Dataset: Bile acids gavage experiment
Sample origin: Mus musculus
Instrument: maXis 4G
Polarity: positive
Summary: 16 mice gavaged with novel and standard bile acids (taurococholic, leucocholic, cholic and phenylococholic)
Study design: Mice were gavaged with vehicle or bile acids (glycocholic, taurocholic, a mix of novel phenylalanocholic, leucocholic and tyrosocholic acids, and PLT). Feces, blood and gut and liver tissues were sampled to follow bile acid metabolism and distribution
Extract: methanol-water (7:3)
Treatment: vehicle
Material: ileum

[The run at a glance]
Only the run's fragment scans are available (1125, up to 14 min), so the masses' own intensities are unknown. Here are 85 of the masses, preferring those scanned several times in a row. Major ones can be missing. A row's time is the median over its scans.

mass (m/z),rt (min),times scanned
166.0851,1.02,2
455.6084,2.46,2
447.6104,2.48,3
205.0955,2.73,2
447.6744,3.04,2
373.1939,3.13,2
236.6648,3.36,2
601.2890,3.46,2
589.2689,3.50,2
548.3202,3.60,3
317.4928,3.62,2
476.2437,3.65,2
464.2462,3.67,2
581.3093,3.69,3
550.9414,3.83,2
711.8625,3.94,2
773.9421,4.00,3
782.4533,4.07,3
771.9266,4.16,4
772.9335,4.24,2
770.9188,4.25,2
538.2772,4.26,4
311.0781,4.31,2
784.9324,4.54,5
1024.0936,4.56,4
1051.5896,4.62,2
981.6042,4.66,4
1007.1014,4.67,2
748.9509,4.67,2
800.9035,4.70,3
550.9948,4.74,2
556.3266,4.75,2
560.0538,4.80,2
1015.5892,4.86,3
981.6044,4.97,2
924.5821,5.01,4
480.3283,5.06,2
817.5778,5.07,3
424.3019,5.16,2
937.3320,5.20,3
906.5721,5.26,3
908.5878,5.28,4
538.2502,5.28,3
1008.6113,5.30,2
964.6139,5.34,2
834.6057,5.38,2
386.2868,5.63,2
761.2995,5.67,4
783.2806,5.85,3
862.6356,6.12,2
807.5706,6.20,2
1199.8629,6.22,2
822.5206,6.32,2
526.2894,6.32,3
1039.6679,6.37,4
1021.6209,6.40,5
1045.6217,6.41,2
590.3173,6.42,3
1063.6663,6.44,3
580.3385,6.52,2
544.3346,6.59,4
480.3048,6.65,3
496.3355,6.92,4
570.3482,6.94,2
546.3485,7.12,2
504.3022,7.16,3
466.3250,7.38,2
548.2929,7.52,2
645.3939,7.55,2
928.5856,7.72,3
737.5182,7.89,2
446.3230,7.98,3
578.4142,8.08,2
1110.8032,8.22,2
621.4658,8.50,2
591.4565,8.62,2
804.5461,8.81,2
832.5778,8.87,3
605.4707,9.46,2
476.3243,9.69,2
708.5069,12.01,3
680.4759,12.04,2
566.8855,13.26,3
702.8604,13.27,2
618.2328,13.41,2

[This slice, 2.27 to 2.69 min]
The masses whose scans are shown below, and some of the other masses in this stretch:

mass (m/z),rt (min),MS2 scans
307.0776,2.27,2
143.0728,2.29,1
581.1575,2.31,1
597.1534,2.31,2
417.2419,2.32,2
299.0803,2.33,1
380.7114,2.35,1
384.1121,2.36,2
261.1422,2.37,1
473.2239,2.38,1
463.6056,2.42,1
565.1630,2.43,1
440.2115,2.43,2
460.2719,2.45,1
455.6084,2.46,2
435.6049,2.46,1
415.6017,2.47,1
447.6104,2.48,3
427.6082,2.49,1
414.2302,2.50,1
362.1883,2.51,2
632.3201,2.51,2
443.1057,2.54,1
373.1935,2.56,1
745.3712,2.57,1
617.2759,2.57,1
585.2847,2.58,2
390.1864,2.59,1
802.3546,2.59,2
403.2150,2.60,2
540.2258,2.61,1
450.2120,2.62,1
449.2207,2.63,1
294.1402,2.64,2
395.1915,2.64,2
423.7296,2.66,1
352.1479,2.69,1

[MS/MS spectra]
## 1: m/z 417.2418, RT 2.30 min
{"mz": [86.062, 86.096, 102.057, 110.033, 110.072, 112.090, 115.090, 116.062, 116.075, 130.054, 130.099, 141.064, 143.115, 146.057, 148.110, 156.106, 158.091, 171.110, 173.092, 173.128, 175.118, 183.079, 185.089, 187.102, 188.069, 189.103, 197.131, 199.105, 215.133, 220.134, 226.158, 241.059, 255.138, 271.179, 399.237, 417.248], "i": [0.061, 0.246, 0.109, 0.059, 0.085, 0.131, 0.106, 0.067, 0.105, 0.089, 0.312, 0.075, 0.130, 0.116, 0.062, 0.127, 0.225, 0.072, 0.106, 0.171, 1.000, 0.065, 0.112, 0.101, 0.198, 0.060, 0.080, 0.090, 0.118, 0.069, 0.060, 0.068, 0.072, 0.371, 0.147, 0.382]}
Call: The ion is C17H33N6O6+.
Possible structures for C17H32N6O6 [M+H]+ (probability):
CC(C)CC(NC(=O)CCC(N)C(=O)O)C(=O)NC(CCCN=C(N)N)C(=O)O (0.16)
glutamylisoleucylarginine, CCC(C)C(NC(=O)C(N)CCC(=O)O)C(=O)NC(CCCN=C(N)N)C(=O)O (0.07)
glutamylleucylarginine, CC(C)CC(NC(=O)C(N)CCC(=O)O)C(=O)NC(CCCN=C(N)N)C(=O)O (0.04)
isoleucylglutamylarginine, CCC(C)C(N)C(=O)NC(CCC(=O)O)C(=O)NC(CCCN=C(N)N)C(=O)O (0.04)
leucylglutamylarginine, CC(C)CC(N)C(=O)NC(CCC(=O)O)C(=O)NC(CCCN=C(N)N)C(=O)O (0.04)
none of these (0.65)
Annotated peaks:
86.096 = C5H12N+
110.072 = C5H8N3+
158.091 = C6H12N3O2+
173.092 = C7H13N2O3+
173.128 = C8H17N2O2+
175.118 = C6H15N4O2+
183.079 = C13H11O+
188.069 = C11H10NO2+
271.179 = C15H21N5+•
417.248 = C17H33N6O6+ precursor

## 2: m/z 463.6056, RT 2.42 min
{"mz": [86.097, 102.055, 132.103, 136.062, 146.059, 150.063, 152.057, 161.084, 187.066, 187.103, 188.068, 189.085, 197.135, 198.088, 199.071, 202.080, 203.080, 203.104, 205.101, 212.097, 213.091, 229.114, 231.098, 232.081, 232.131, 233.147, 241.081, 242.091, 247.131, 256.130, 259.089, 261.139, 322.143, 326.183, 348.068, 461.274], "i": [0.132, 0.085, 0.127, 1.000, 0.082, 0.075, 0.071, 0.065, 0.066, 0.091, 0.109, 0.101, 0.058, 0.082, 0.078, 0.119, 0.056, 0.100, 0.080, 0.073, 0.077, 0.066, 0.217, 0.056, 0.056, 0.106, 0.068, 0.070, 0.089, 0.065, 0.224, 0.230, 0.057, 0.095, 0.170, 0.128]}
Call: Small ions: 102.055 C4H8NO2+.

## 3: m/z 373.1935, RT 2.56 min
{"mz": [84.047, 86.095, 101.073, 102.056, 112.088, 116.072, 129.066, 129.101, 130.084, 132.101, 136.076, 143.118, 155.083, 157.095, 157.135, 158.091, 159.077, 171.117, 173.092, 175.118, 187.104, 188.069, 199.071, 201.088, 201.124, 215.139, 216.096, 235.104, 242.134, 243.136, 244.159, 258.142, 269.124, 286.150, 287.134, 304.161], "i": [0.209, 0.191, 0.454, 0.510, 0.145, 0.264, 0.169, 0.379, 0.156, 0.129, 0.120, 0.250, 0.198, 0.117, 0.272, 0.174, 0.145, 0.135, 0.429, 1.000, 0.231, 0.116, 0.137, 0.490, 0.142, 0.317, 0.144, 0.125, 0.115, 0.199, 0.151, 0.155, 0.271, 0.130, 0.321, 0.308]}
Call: Ion formula probably C17H29N2O7+. Another ion of the same compound would help confirm this.

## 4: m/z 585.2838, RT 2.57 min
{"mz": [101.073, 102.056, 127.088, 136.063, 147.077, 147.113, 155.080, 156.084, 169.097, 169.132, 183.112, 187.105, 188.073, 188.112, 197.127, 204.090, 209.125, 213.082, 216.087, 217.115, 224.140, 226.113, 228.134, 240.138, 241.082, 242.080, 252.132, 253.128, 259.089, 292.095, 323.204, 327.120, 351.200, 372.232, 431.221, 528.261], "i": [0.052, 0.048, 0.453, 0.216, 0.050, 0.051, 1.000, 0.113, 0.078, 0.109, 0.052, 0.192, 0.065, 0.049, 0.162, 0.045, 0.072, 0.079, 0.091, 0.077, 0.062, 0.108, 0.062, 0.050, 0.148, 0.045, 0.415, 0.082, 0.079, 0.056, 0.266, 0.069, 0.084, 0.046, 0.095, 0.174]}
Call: Ion formula probably C25H41N6O10+. This scan alone may not settle the call.
Possible structures for C25H40N6O10 [M+H]+ (probability):
CC(C)C(NC(=O)C1CCCN1C(=O)C1CCCN1C(=O)CN)C(=O)NC(CO)C(=O)NC(CCC(=O)O)C(=O)O (in silico) (0.12)
none of these (0.88)
Annotated peaks:
136.063 = C7H8N2O+•
147.113 = C6H15N2O2+
155.080 = C7H11N2O2+
169.097 = C8H13N2O2+
169.132 = C9H17N2O+
183.112 = C9H15N2O2+
197.127 = C8H15N5O+•
209.125 = C6H17N4O4+
213.082 = C4H13N4O6+
224.140 = C11H18N3O2+
226.113 = C5H16N5O5+
228.134 = C10H18N3O3+
240.138 = C16H18NO+
253.128 = C10H21O7+
323.204 = C11H27N6O5+
351.200 = C16H31O8+

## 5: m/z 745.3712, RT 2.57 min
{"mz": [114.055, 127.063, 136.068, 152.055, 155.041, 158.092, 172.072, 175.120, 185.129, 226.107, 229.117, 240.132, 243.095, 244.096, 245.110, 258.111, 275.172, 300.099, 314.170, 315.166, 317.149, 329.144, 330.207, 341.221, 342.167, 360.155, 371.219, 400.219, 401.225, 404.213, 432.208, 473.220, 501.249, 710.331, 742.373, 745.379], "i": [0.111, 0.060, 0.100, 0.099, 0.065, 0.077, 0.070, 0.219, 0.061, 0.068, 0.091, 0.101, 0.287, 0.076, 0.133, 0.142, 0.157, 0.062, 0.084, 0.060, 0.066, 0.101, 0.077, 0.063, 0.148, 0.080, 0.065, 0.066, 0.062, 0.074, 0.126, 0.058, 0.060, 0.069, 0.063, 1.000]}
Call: Small ions: 158.092 C6H12N3O2+, 114.055 C5H8NO2+.

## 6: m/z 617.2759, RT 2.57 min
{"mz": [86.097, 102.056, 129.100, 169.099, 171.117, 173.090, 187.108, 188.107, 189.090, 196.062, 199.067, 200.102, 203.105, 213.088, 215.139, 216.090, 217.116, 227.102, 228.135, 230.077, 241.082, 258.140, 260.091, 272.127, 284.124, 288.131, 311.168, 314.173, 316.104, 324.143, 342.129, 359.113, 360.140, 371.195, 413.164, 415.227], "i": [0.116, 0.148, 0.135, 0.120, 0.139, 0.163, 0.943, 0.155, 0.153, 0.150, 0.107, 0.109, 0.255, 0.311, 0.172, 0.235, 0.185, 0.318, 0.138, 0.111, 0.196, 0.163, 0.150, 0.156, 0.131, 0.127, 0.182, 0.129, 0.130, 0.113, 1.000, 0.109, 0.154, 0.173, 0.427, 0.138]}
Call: Small ions: 171.117 C13H15+, 86.097 C5H12N+.

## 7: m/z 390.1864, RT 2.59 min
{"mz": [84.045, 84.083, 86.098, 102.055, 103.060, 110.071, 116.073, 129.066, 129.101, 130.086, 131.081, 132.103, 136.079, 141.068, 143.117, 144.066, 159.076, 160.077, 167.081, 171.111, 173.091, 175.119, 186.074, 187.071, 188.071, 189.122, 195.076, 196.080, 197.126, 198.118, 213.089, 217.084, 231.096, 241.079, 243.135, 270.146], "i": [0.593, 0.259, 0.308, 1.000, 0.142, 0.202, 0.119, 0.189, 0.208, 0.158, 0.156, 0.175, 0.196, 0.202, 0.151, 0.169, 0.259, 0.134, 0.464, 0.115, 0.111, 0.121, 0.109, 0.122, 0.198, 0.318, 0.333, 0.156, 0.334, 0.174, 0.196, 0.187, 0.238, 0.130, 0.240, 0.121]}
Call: Ion formula probably C15H33ClNO8+. This spectrum alone may not be enough to confirm it.

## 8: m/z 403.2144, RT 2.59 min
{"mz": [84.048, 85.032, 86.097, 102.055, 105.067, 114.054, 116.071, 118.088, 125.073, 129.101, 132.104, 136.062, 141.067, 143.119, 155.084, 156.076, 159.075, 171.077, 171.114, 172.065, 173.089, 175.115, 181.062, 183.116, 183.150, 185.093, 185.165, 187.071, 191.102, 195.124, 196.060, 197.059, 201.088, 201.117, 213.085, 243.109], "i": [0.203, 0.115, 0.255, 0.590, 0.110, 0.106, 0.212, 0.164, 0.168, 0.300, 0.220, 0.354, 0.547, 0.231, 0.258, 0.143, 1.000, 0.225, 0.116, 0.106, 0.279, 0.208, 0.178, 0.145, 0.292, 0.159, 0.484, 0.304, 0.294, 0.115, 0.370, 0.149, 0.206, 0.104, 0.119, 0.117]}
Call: Ion formula probably C17H31N4O7+. This scan alone may not settle the call.
Annotated peaks:
86.097 = C5H12N+
102.055 = C4H8NO2+
116.071 = C5H10NO2+
129.101 = C6H13N2O+
143.119 = C7H15N2O+
156.076 = C6H10N3O2+
159.075 = C6H11N2O3+
181.062 = C11H7N3+•
183.116 = C14H15+
185.093 = C11H11N3+•
185.165 = C10H21N2O+
187.071 = C7H11N2O4+
191.102 = C7H15N2O4+
195.124 = C9H15N4O+
196.060 = C9H10NO4+
197.059 = C13H9O2+
243.109 = C9H15N4O4+

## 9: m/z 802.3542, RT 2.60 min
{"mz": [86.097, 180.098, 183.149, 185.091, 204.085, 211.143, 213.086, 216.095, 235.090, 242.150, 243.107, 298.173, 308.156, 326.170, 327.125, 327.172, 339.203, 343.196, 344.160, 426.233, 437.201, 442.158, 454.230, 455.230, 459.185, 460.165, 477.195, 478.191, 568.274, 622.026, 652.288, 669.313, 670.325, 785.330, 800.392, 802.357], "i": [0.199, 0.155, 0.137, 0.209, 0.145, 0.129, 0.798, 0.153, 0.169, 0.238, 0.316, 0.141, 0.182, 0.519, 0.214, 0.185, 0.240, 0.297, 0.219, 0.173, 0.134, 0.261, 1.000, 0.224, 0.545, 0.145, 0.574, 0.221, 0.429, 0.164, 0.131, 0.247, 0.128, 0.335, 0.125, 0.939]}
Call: Losses from the precursor: NH3 to 785.330. Small ions: 86.097 C5H12N+.

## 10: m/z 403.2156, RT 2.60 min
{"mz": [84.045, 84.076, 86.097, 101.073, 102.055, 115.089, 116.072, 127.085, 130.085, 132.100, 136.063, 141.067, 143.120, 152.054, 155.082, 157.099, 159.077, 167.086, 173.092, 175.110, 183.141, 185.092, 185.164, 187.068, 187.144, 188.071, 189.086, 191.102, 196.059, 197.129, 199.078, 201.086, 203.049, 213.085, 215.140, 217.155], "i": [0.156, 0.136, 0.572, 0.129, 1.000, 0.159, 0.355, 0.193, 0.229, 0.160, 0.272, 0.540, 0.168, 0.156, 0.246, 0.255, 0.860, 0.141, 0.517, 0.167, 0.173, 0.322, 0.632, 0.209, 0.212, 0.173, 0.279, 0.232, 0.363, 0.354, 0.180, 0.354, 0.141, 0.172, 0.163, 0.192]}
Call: Ion formula probably C17H31N4O7+.
Annotated peaks:
84.045 = C4H6NO+
86.097 = C5H12N+
102.055 = C4H8NO2+
130.085 = C6H12NO2+
136.063 = C7H8N2O+•
155.082 = C7H11N2O2+
159.077 = C6H11N2O3+
167.086 = C13H11+
173.092 = C7H13N2O3+
175.110 = C10H13N3+•
185.092 = C8H13N2O3+
185.164 = C10H21N2O+
187.144 = C9H19N2O2+
188.071 = C11H10NO2+
191.102 = C7H15N2O4+
196.059 = C7H8N4O3+•
201.086 = C8H13N2O4+
217.155 = C10H21N2O3+

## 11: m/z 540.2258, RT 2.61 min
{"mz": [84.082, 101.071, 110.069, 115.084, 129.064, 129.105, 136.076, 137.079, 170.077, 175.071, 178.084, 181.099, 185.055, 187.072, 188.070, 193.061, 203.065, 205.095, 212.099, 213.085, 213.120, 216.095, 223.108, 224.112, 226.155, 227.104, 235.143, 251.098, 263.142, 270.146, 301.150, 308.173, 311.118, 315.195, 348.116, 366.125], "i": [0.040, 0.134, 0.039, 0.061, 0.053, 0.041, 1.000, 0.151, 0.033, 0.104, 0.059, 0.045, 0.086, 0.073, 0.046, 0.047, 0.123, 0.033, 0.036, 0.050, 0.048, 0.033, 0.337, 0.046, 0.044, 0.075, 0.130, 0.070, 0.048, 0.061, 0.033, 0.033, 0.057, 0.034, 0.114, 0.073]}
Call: Ion formula probably C23H34N5O10+.
Annotated peaks:
101.071 = C4H9N2O+
136.076 = C8H10NO+
175.071 = C6H11N2O4+
185.055 = C7H9N2O4+
187.072 = C7H11N2O4+
188.070 = C11H10NO2+
193.061 = C9H9N2O3+
203.065 = C5H9N5O4+•
213.120 = C5H17N4O5+
223.108 = C11H15N2O3+
226.155 = C11H20N3O2+
235.143 = C13H19N2O2+
251.098 = C7H15N4O6+
311.118 = C9H19N4O8+
348.116 = C13H20N2O9+•
366.125 = C11H20N5O9+

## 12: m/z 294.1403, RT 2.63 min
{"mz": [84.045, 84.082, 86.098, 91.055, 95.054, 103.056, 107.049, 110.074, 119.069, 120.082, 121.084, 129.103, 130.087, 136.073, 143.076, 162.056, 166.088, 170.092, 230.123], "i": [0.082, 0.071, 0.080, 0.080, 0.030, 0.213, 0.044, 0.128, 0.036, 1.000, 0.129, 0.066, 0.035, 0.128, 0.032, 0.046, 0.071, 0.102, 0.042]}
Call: Ion formula probably C12H21N3NaO4+. This spectrum alone may not be enough to confirm it.

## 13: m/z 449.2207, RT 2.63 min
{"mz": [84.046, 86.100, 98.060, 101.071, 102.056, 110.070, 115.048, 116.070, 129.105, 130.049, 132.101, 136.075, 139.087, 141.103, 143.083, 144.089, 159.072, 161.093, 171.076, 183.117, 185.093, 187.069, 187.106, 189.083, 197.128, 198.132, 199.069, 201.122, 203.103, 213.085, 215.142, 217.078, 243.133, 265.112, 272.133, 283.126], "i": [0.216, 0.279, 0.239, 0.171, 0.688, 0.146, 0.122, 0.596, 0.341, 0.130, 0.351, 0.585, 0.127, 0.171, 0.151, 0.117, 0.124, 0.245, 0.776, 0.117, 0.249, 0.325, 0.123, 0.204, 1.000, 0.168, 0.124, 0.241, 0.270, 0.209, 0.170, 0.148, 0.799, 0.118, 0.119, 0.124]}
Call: C18H33N4O9+; most likely C18H32N4O9 as [M+H]+. No structure assigned.
Possible structures for C18H32N4O9 [M+H]+ (probability):
CC(C)CC(NC(=O)C(CCC(=O)O)NC(=O)C(NC(=O)C(N)CO)C(C)O)C(=O)O (in silico) (0.11)
CCC(C)C(NC(=O)C(CCC(=O)O)NC(=O)C(NC(=O)C(N)CO)C(C)O)C(=O)O (in silico) (0.05)
none of these (0.84)
Annotated peaks:
98.060 = C5H8NO+
101.071 = C4H9N2O+
102.056 = C4H8NO2+
110.070 = C5H8N3+
116.070 = C5H10NO2+
130.049 = C5H8NO3+
136.075 = C8H10NO+
139.087 = C7H11N2O+
141.103 = C7H13N2O+
161.093 = C6H13N2O3+
171.076 = C7H11N2O3+
183.117 = C14H15+
187.106 = C8H15N2O3+
197.128 = C10H17N2O2+
203.103 = C8H15N2O4+
215.142 = C15H19O+
243.133 = C11H19N2O4+
272.133 = C9H22NO8+

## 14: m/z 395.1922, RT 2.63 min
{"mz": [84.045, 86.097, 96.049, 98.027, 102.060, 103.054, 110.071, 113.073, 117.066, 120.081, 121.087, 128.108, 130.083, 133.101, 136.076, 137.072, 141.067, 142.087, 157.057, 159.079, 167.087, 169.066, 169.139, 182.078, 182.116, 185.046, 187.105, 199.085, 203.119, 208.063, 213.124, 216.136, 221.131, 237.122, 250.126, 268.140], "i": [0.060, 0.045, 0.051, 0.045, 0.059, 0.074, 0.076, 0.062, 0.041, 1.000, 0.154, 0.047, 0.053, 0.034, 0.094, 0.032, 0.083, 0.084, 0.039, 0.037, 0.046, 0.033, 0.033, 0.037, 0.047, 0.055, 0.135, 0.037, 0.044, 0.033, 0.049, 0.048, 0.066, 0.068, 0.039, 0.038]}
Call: Small ions: 136.076 C8H10NO+, 120.081 C8H10N+, 110.071 C5H8N3+, 103.054 C8H7+.

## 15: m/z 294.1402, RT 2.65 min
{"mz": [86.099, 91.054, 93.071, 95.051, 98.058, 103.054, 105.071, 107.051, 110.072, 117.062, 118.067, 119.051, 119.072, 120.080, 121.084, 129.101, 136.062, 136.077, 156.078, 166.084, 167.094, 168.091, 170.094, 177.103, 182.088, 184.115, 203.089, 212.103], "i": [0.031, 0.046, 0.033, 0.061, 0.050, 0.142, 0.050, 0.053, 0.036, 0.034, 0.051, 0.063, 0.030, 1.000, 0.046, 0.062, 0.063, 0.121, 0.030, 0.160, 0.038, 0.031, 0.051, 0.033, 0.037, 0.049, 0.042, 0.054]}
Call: Small ions: 120.080 C8H10N+.

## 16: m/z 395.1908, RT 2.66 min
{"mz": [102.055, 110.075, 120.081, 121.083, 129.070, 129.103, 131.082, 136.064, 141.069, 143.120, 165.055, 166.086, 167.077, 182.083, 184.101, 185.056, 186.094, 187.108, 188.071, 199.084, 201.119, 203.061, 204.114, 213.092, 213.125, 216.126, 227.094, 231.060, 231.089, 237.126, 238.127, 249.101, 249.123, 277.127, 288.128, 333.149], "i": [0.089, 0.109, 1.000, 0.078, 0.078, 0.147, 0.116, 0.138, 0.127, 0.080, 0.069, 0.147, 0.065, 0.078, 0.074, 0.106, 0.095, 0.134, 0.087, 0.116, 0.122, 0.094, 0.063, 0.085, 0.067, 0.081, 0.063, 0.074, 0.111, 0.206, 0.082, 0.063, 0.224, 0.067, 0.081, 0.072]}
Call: Ion formula probably C21H28N2NaO4+.
Annotated peaks:
102.055 = C4H8NO2+
120.081 = C8H10N+
129.070 = C10H9+
129.103 = C6H13N2O+
165.055 = C9H9O3+
166.086 = C9H12NO2+
185.056 = C7H9N2O4+
187.108 = C8H15N2O3+
199.084 = C10H12N2NaO+
213.125 = C13H18NaO+
231.089 = C14H12N2Na+
237.126 = C17H17O+

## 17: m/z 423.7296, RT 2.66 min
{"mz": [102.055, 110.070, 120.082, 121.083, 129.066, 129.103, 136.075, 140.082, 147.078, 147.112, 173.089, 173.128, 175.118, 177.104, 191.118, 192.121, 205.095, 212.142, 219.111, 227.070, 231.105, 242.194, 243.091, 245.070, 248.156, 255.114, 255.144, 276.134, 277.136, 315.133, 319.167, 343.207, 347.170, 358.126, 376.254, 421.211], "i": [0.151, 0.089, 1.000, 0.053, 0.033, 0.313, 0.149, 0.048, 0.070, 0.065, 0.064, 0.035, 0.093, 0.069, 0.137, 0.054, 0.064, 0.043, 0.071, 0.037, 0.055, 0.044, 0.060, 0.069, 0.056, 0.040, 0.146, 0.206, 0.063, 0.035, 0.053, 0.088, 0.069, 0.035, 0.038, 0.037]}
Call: Small ions: 136.075 C8H10NO+, 129.103 C6H13N2O+, 110.070 C5H8N3+, 102.055 C4H8NO2+.

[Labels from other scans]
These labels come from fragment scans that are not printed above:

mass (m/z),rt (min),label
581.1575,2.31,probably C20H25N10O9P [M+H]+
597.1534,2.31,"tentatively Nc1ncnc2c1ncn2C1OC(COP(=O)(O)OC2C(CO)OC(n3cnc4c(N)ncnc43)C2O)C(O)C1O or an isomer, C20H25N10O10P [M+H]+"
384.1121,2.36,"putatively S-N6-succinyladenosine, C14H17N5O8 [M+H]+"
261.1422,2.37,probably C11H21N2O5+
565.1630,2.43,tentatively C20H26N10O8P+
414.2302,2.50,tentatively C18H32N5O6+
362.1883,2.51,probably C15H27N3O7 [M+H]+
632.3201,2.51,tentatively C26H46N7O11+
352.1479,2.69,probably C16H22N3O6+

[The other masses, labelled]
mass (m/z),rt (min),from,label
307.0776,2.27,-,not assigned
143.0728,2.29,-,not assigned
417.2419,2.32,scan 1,C17H33N6O6+
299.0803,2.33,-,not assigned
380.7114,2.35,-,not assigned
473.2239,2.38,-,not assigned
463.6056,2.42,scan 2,not assigned
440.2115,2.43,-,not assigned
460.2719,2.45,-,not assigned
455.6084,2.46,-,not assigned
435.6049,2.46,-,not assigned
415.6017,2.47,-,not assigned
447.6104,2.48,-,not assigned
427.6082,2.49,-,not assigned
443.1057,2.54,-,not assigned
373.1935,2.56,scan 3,tentatively C17H29N2O7+
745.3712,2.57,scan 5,not assigned
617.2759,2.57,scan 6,not assigned
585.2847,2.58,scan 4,tentatively C25H41N6O10+
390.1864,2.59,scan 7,tentatively C15H33ClNO8+
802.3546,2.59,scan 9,not assigned
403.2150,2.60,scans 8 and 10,tentatively C17H31N4O7+
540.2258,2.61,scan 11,tentatively C23H34N5O10+
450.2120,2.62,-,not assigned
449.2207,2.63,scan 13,probably C18H32N4O9 [M+H]+
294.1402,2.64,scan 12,tentatively C12H21N3NaO4+
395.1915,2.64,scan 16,tentatively C21H28N2NaO4+
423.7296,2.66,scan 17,not assigned